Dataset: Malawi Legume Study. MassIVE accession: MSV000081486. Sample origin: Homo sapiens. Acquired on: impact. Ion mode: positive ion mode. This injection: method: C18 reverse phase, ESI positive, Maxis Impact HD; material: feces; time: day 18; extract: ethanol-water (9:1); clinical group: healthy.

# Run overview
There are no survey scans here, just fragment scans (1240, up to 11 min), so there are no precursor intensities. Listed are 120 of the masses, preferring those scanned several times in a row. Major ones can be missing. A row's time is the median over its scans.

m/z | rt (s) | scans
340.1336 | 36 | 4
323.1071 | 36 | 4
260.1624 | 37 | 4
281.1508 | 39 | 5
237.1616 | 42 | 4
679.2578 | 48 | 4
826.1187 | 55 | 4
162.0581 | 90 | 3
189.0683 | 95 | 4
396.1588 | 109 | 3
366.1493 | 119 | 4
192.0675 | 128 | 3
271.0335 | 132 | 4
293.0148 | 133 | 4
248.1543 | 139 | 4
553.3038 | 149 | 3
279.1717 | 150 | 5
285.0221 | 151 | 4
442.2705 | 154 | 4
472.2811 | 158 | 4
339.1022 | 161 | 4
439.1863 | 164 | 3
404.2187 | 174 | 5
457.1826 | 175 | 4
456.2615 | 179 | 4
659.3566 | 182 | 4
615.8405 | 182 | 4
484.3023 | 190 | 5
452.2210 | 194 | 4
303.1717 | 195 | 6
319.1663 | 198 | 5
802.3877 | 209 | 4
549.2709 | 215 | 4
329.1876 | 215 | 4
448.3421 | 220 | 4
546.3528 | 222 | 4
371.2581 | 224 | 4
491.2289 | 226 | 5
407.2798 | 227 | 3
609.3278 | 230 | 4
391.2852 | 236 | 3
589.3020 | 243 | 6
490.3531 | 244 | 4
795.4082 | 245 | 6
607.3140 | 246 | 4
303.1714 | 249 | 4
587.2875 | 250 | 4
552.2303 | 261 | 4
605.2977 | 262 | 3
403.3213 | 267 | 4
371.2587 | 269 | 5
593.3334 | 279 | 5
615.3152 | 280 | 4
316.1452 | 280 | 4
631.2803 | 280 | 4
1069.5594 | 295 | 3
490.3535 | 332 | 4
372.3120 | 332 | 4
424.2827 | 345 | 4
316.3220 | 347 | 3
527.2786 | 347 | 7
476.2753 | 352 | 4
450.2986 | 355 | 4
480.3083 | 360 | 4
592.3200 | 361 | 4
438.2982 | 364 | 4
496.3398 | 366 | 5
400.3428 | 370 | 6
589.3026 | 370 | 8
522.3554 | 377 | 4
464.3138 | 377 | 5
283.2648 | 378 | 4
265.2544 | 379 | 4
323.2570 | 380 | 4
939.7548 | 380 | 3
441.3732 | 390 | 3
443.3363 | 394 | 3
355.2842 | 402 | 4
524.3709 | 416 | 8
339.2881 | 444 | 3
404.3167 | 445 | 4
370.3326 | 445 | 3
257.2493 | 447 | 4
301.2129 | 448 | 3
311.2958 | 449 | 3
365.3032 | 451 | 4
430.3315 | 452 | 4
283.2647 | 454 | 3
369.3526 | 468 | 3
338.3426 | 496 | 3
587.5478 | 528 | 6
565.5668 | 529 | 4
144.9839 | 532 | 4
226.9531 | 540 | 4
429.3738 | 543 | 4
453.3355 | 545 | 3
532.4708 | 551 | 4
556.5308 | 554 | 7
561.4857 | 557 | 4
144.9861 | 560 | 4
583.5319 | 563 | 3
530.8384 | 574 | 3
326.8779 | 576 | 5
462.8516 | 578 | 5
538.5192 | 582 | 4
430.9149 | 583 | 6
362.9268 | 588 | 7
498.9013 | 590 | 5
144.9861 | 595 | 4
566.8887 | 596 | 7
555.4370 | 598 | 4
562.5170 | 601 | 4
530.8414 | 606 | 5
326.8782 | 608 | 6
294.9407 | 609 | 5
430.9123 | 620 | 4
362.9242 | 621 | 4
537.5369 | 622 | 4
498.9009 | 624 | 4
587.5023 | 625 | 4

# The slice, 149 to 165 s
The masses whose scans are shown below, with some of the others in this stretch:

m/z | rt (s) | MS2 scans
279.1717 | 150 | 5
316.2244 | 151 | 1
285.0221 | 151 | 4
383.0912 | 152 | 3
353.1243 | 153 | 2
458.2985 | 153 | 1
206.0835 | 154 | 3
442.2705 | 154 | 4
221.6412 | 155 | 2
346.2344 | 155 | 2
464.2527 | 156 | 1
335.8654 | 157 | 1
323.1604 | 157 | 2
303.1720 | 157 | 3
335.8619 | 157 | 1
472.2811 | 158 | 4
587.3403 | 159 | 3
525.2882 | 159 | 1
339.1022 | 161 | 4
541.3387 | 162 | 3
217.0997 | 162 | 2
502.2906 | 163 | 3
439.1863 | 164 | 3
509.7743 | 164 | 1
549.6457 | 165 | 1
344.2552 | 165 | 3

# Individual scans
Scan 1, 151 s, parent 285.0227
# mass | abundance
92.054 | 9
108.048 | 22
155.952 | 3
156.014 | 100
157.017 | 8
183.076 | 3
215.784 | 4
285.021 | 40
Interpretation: Composition C10H10ClN4O2S+; not identified further. A better scan would help confirm this. Some main peaks are unassigned, so the spectrum may be mixed.

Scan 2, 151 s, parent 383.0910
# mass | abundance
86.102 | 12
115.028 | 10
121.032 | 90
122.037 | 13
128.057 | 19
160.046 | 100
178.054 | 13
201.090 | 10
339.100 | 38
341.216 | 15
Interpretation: Likely formula C16H18N2O7S ([M+H]+, ion C16H19N2O7S+). Likely class: Carboxylic acids and derivatives. A better scan would help confirm this.
Structure candidates for C16H18N2O7S [M+H]+, most likely first:
0.20 CC1(C)SC(C(NC(=O)C(=O)c2ccc(O)cc2)C(=O)O)NC1C(=O)O (in silico)
0.80 something else
Peak formulas, by exact mass:
m/z 121.032 C4H9O2S+
m/z 178.054 C6H12NO3S+
m/z 201.090 C13H13O2+ (loss of C3H6N2O5S)
m/z 339.100 C15H19N2O5S+ (loss of CO2)

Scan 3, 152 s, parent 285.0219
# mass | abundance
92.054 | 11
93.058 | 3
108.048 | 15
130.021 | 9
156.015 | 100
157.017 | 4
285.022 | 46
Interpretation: Composition C10H10ClN4O2S+; not identified further. A better scan would help confirm this. Some main peaks are unassigned, so the spectrum may be mixed.

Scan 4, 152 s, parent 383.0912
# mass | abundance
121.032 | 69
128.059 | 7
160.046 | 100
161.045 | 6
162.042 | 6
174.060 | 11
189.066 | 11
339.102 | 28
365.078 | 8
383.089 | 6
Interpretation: Likely formula C16H18N2O7S ([M+H]+, ion C16H19N2O7S+).

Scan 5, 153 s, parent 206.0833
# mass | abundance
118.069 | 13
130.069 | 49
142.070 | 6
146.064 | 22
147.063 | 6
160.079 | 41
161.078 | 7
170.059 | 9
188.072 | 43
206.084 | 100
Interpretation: Mass differences fit H2O to 188.072.

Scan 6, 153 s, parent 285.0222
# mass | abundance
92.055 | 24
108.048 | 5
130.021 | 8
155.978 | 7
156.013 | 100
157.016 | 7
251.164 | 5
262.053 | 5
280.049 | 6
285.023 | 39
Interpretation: Composition C10H10ClN4O2S+; not identified further. A better scan would help confirm this.

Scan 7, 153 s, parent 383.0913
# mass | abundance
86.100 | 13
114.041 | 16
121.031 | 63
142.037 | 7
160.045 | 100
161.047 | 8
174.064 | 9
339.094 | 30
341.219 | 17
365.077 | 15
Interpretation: Composition C16H19N2O7S+; not identified further. A better scan would help confirm this.

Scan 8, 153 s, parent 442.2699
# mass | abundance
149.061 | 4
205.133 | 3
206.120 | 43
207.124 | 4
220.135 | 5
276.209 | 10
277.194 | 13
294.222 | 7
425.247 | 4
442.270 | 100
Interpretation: Likely formula C25H35N3O4 ([M+H]+, ion C25H36N3O4+).

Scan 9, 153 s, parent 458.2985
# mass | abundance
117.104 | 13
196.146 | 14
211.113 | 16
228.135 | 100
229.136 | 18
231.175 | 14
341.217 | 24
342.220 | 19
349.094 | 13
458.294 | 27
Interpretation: Ion formula probably C21H40N5O6+.
Peak formulas, by exact mass:
m/z 196.146 C10H18N3O+
m/z 211.113 C15H15O+
m/z 228.135 C10H18N3O3+
m/z 231.175 C16H23O+
m/z 341.217 C16H29N4O4+ (loss of C5H11NO2)
m/z 342.220 C20H28N3O2+
m/z 458.294 C21H40N5O6+ (precursor)

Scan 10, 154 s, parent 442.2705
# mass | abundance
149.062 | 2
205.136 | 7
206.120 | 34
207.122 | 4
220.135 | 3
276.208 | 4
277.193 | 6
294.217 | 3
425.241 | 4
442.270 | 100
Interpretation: Likely formula C25H35N3O4 ([M+H]+, ion C25H36N3O4+).

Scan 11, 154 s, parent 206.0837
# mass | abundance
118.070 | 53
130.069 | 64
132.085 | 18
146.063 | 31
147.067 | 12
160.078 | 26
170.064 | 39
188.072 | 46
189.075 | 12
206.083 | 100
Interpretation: Ion formula probably C8H16NO3S+. A better scan would help confirm this.
Peak formulas, by exact mass:
m/z 118.070 C5H12NS+ (loss of C3H4O3)
m/z 130.069 C6H12NS+ (loss of C2H4O3)
m/z 132.085 C6H14NS+ (loss of C2H2O3)
m/z 146.063 C6H12NOS+ (loss of C2H4O2)
m/z 160.078 C7H14NOS+ (loss of CH2O2)
m/z 170.064 C8H12NOS+ (loss of 2 H2O)
m/z 206.083 C8H16NO3S+ (precursor)

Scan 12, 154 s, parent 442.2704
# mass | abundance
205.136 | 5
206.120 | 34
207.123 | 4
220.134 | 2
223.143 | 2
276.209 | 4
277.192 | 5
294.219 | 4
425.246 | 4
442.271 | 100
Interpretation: Likely formula C25H35N3O4 ([M+H]+, ion C25H36N3O4+).

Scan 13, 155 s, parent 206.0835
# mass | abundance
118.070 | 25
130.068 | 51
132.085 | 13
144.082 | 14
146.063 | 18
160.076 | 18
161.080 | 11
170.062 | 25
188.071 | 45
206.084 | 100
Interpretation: Mass differences fit 2 H2O to 170.062, C2H4O2 to 146.063.

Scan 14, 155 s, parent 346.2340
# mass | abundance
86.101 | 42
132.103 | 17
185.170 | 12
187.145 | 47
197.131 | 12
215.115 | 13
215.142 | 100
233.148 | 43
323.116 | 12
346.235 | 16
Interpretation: Ion formula probably C16H32N3O5+.
Structure candidates for C16H31N3O5 [M+H]+, most likely first:
0.09 Ile-Thr-Ile, CCC(C)C(N)C(=O)NC(C(=O)NC(C(=O)O)C(C)CC)C(C)O
0.06 Thr-Leu-Ile, CCC(C)C(NC(=O)C(CC(C)C)NC(=O)C(N)C(C)O)C(=O)O
0.06 Leu-Thr-Leu, CC(C)CC(N)C(=O)NC(C(=O)NC(CC(C)C)C(=O)O)C(C)O
0.06 Ile-Thr-Leu, CCC(C)C(N)C(=O)NC(C(=O)NC(CC(C)C)C(=O)O)C(C)O
0.05 Thr-Ile-Leu, CCC(C)C(NC(=O)C(N)C(C)O)C(=O)NC(CC(C)C)C(=O)O
0.68 something else
Peak formulas, by exact mass:
m/z 187.145 C9H19N2O2+ (loss of C7H13NO3)
m/z 197.131 C15H17+
m/z 233.148 C10H21N2O4+ (loss of C6H11NO)
m/z 346.235 C16H32N3O5+ (precursor)

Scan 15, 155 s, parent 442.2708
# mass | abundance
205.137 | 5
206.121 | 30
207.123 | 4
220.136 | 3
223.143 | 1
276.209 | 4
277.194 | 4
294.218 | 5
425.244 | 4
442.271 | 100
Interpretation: Likely formula C25H35N3O4 ([M+H]+, ion C25H36N3O4+).

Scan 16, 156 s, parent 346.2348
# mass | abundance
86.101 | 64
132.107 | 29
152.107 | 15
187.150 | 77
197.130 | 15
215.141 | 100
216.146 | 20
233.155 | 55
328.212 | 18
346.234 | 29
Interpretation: Composition C16H32N3O5+; not identified further. A better scan would help confirm this.

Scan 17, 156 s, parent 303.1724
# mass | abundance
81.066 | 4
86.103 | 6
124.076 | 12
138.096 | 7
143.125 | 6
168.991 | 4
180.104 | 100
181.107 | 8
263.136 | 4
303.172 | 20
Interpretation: Ion formula probably C17H23N2O3+. A better scan would help confirm this. Some main peaks are unassigned, so the spectrum may be mixed.

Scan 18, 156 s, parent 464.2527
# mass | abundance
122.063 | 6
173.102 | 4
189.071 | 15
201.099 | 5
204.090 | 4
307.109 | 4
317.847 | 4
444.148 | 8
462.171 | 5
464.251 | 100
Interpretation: Elutes with scan 8, and the two masses fit one molecule, C25H35N3O4, as [M+H]+ there and [M+Na]+ here. The ion is then C25H35N3NaO4+.

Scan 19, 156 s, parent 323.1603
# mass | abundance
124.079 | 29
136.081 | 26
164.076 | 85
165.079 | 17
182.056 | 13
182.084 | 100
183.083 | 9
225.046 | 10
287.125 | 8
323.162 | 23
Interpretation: Ion formula probably C16H23N2O5+. A better scan would help confirm this. Some main peaks are unassigned, so the spectrum may be mixed.

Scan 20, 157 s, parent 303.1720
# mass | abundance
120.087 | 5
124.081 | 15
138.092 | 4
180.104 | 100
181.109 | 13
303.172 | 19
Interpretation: Ion formula probably C17H23N2O3+. A better scan would help confirm this. Some main peaks are unassigned, so the spectrum may be mixed.

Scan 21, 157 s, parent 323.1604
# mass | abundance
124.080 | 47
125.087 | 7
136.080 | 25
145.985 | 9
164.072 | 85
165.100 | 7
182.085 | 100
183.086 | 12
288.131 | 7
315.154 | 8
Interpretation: Ion formula probably C16H23N2O5+. A better scan would help confirm this. Some main peaks are unassigned, so the spectrum may be mixed.

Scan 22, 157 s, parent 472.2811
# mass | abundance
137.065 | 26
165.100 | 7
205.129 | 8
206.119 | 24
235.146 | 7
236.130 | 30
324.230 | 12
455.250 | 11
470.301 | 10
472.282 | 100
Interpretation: Composition C26H38N3O5+; not identified further. A better scan would help confirm this.

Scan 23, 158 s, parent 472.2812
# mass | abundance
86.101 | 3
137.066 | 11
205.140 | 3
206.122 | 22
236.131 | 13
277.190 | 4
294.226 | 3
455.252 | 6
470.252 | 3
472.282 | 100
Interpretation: Composition C26H38N3O5+; not identified further. A better scan would help confirm this.

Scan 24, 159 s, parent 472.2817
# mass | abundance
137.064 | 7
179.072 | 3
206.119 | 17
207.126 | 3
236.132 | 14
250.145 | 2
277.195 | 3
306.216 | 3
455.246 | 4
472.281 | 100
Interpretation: Ion formula probably C26H38N3O5+.
Structure candidates for C26H37N3O5 [M+H]+, most likely first:
0.07 COc1cc(CCC(=O)NCCCN(CCCCN)C(=O)CCc2ccc(O)cc2)ccc1O (in silico)
0.03 COc1cc(CCC(=O)NCCCCNCCCNC(=O)CCc2ccc(O)cc2)ccc1O (in silico)
0.90 something else
Peak formulas, by exact mass:
m/z 206.119 C12H16NO2+
m/z 250.145 C14H20NO3+
m/z 277.195 C21H25+ (loss of C5H13N3O5)
m/z 306.216 C17H28N3O2+ (loss of C9H10O3)
m/z 472.281 C26H38N3O5+ (precursor)

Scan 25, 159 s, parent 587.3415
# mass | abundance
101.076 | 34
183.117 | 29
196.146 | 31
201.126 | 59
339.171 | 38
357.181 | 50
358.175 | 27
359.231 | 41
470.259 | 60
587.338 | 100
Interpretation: Ion formula probably C26H47N6O9+.
Peak formulas, by exact mass:
m/z 183.117 C14H15+
m/z 358.175 C14H24N5O6+
m/z 470.259 C21H36N5O7+ (loss of C5H11NO2)
m/z 587.338 C26H47N6O9+ (precursor)

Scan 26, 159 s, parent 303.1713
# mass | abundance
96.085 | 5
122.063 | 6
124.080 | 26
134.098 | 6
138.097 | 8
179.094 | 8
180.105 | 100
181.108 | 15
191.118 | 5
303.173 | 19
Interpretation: Ion formula probably C17H23N2O3+. A better scan would help confirm this. Some main peaks are unassigned, so the spectrum may be mixed.

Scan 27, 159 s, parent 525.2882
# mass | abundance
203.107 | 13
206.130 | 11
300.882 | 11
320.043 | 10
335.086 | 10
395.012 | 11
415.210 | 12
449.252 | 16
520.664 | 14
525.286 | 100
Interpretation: Ion formula probably C22H46NaO12+. This ion alone may not settle the call.

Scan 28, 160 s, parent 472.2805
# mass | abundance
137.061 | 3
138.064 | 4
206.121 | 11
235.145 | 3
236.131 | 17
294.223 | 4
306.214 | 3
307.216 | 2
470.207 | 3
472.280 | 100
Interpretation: Likely formula C26H37N3O5 ([M+H]+, ion C26H38N3O5+). Likely class: Phenols. A better scan would help confirm this.
Peak formulas, by exact mass:
m/z 235.145 C13H19N2O2+
m/z 294.223 C21H28N+ (loss of C5H10N2O5)
m/z 307.216 C21H27N2+ (loss of C5H11NO5)
m/z 472.280 C26H38N3O5+ (precursor)

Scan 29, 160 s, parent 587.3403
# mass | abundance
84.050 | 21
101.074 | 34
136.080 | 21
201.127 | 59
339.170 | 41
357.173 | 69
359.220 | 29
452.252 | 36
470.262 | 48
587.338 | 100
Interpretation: Ion formula probably C26H47N6O9+. A better scan would help confirm this.
Peak formulas, by exact mass:
m/z 201.127 C14H17O+
m/z 357.173 C10H25N6O8+
m/z 452.252 C21H34N5O6+ (loss of C5H13NO3)
m/z 470.262 C21H36N5O7+ (loss of C5H11NO2)
m/z 587.338 C26H47N6O9+ (precursor)

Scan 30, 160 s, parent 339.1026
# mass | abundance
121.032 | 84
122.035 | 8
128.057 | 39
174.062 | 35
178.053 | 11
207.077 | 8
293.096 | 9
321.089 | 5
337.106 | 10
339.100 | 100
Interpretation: Likely formula C15H18N2O5S ([M+H]+, ion C15H19N2O5S+). Likely class: Carboxylic acids and derivatives.
Structure candidates for C15H18N2O5S [M+H]+, most likely first:
0.12 CC1(C)SC(CNC(=O)C(=O)c2ccc(O)cc2)NC1C(=O)O (in silico)
0.04 CC1(C)SC(C(C=O)NC(=O)c2ccccc2O)NC1C(=O)O (in silico)
0.84 something else
Peak formulas, by exact mass:
m/z 121.032 C4H9O2S+
m/z 178.053 C6H12NO3S+ (loss of C9H7NO2)
m/z 207.077 C10H11N2O3+ (loss of C5H8O2S)
m/z 293.096 C14H17N2O3S+ (loss of CH2O2)
m/z 321.089 C15H17N2O4S+ (loss of H2O)
m/z 339.100 C15H19N2O5S+ (precursor)

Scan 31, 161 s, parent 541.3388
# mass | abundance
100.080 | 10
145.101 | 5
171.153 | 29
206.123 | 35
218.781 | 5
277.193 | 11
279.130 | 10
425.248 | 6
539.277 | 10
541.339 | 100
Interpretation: Ion formula probably C30H45N4O5+. A better scan would help confirm this.

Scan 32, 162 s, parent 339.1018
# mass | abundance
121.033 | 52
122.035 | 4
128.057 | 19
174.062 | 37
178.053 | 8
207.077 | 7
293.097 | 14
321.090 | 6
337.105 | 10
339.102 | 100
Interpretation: Likely formula C15H18N2O5S ([M+H]+, ion C15H19N2O5S+). Likely class: Carboxylic acids and derivatives.
Structure candidates for C15H18N2O5S [M+H]+, most likely first:
0.12 CC1(C)SC(CNC(=O)C(=O)c2ccc(O)cc2)NC1C(=O)O (in silico)
0.04 CC1(C)SC(C(C=O)NC(=O)c2ccccc2O)NC1C(=O)O (in silico)
0.84 something else
Peak formulas, by exact mass:
m/z 121.033 C4H9O2S+
m/z 178.053 C6H12NO3S+ (loss of C9H7NO2)
m/z 207.077 C10H11N2O3+ (loss of C5H8O2S)
m/z 293.097 C14H17N2O3S+ (loss of CH2O2)
m/z 321.090 C15H17N2O4S+ (loss of H2O)
m/z 339.102 C15H19N2O5S+ (precursor)

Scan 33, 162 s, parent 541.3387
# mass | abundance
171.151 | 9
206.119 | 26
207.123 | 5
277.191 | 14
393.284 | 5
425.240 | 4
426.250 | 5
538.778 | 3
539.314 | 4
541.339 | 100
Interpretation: Ion formula probably C30H45N4O5+. A better scan would help confirm this.
Peak formulas, by exact mass:
m/z 206.119 C12H16NO2+
m/z 277.191 C16H25N2O2+
m/z 393.284 C21H37N4O3+ (loss of C9H8O2)
m/z 541.339 C30H45N4O5+ (precursor)

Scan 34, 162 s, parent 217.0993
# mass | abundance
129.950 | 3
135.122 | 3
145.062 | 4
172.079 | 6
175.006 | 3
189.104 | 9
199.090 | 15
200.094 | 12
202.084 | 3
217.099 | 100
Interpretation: Mass differences fit CO to 189.104, CH3NO to 172.079.

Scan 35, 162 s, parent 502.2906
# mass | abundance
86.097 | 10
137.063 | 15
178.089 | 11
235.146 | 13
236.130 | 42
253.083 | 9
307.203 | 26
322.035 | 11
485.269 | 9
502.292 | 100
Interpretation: Ion formula probably C27H40N3O6+. A better scan would help confirm this.
Peak formulas, by exact mass:
m/z 86.097 C5H12N+
m/z 235.146 C13H19N2O2+
m/z 236.130 C13H18NO3+
m/z 253.083 C11H13N2O5+
m/z 307.203 C17H27N2O3+ (loss of C10H13NO3)
m/z 485.269 C27H37N2O6+ (loss of NH3)
m/z 502.292 C27H40N3O6+ (precursor)

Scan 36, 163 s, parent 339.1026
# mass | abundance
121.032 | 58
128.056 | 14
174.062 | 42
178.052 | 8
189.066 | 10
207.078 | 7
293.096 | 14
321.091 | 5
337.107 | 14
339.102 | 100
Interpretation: Likely formula C15H18N2O5S ([M+H]+, ion C15H19N2O5S+). Likely class: Carboxylic acids and derivatives.
Structure candidates for C15H18N2O5S [M+H]+, most likely first:
0.12 CC1(C)SC(CNC(=O)C(=O)c2ccc(O)cc2)NC1C(=O)O (in silico)
0.04 CC1(C)SC(C(C=O)NC(=O)c2ccccc2O)NC1C(=O)O (in silico)
0.84 something else
Peak formulas, by exact mass:
m/z 121.032 C4H9O2S+
m/z 178.052 C6H12NO3S+ (loss of C9H7NO2)
m/z 189.066 C10H9N2O2+ (loss of C5H10O3S)
m/z 207.078 C10H11N2O3+ (loss of C5H8O2S)
m/z 293.096 C14H17N2O3S+ (loss of CH2O2)
m/z 321.091 C15H17N2O4S+ (loss of H2O)
m/z 339.102 C15H19N2O5S+ (precursor)

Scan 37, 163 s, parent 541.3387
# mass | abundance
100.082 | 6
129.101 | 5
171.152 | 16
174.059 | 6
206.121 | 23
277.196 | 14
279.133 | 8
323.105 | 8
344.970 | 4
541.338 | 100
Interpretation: Ion formula probably C30H45N4O5+. A better scan would help confirm this.

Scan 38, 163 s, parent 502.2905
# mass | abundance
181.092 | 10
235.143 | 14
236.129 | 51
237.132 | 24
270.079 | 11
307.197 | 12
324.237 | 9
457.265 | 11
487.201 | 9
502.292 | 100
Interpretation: Ion formula probably C27H40N3O6+. A better scan would help confirm this.
Peak formulas, by exact mass:
m/z 235.143 C13H19N2O2+
m/z 236.129 C13H18NO3+
m/z 324.237 C15H34NO6+ (loss of C12H6N2)
m/z 502.292 C27H40N3O6+ (precursor)

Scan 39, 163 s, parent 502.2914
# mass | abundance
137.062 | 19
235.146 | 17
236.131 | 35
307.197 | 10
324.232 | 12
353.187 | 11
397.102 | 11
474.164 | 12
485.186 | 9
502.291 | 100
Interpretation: Ion formula probably C27H40N3O6+.
Peak formulas, by exact mass:
m/z 235.146 C13H19N2O2+
m/z 324.232 C22H30NO+ (loss of C5H10N2O5)
m/z 502.291 C27H40N3O6+ (precursor)

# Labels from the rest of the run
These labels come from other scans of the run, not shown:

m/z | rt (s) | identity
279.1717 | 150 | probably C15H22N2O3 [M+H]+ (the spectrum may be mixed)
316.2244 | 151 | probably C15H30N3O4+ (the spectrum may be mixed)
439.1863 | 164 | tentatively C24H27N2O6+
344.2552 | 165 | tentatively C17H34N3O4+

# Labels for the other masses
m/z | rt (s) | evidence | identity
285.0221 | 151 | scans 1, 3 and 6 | probably C10H10ClN4O2S+ (the spectrum may be mixed)
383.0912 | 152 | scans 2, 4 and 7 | probably C16H18N2O7S [M+H]+
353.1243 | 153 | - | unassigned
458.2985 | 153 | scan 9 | tentatively C21H40N5O6+
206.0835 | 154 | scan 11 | tentatively C8H16NO3S+
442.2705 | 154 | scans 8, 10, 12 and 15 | probably C25H35N3O4 [M+H]+
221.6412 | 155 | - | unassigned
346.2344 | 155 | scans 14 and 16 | tentatively C16H32N3O5+
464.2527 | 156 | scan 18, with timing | probably [M+Na]+ of the molecule that gives 442.2705 (C25H35N3O4)
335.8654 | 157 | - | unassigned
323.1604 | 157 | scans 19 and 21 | tentatively C16H23N2O5+ (the spectrum may be mixed)
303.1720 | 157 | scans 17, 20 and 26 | tentatively C17H23N2O3+ (the spectrum may be mixed)
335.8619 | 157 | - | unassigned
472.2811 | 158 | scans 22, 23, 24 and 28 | probably C26H37N3O5 [M+H]+
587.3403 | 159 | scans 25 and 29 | tentatively C26H47N6O9+
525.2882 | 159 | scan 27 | tentatively C22H46NaO12+
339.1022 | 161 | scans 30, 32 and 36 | probably C15H18N2O5S [M+H]+
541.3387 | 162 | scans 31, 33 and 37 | tentatively C30H45N4O5+
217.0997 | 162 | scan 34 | unassigned
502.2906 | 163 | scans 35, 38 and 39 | tentatively C27H40N3O6+
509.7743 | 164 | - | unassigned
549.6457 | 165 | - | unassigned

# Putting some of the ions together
- At 154 s, 2 masses probably come from one molecule, C25H35N3O4: 442.2705 [M+H]+ and 464.2527 [M+Na]+.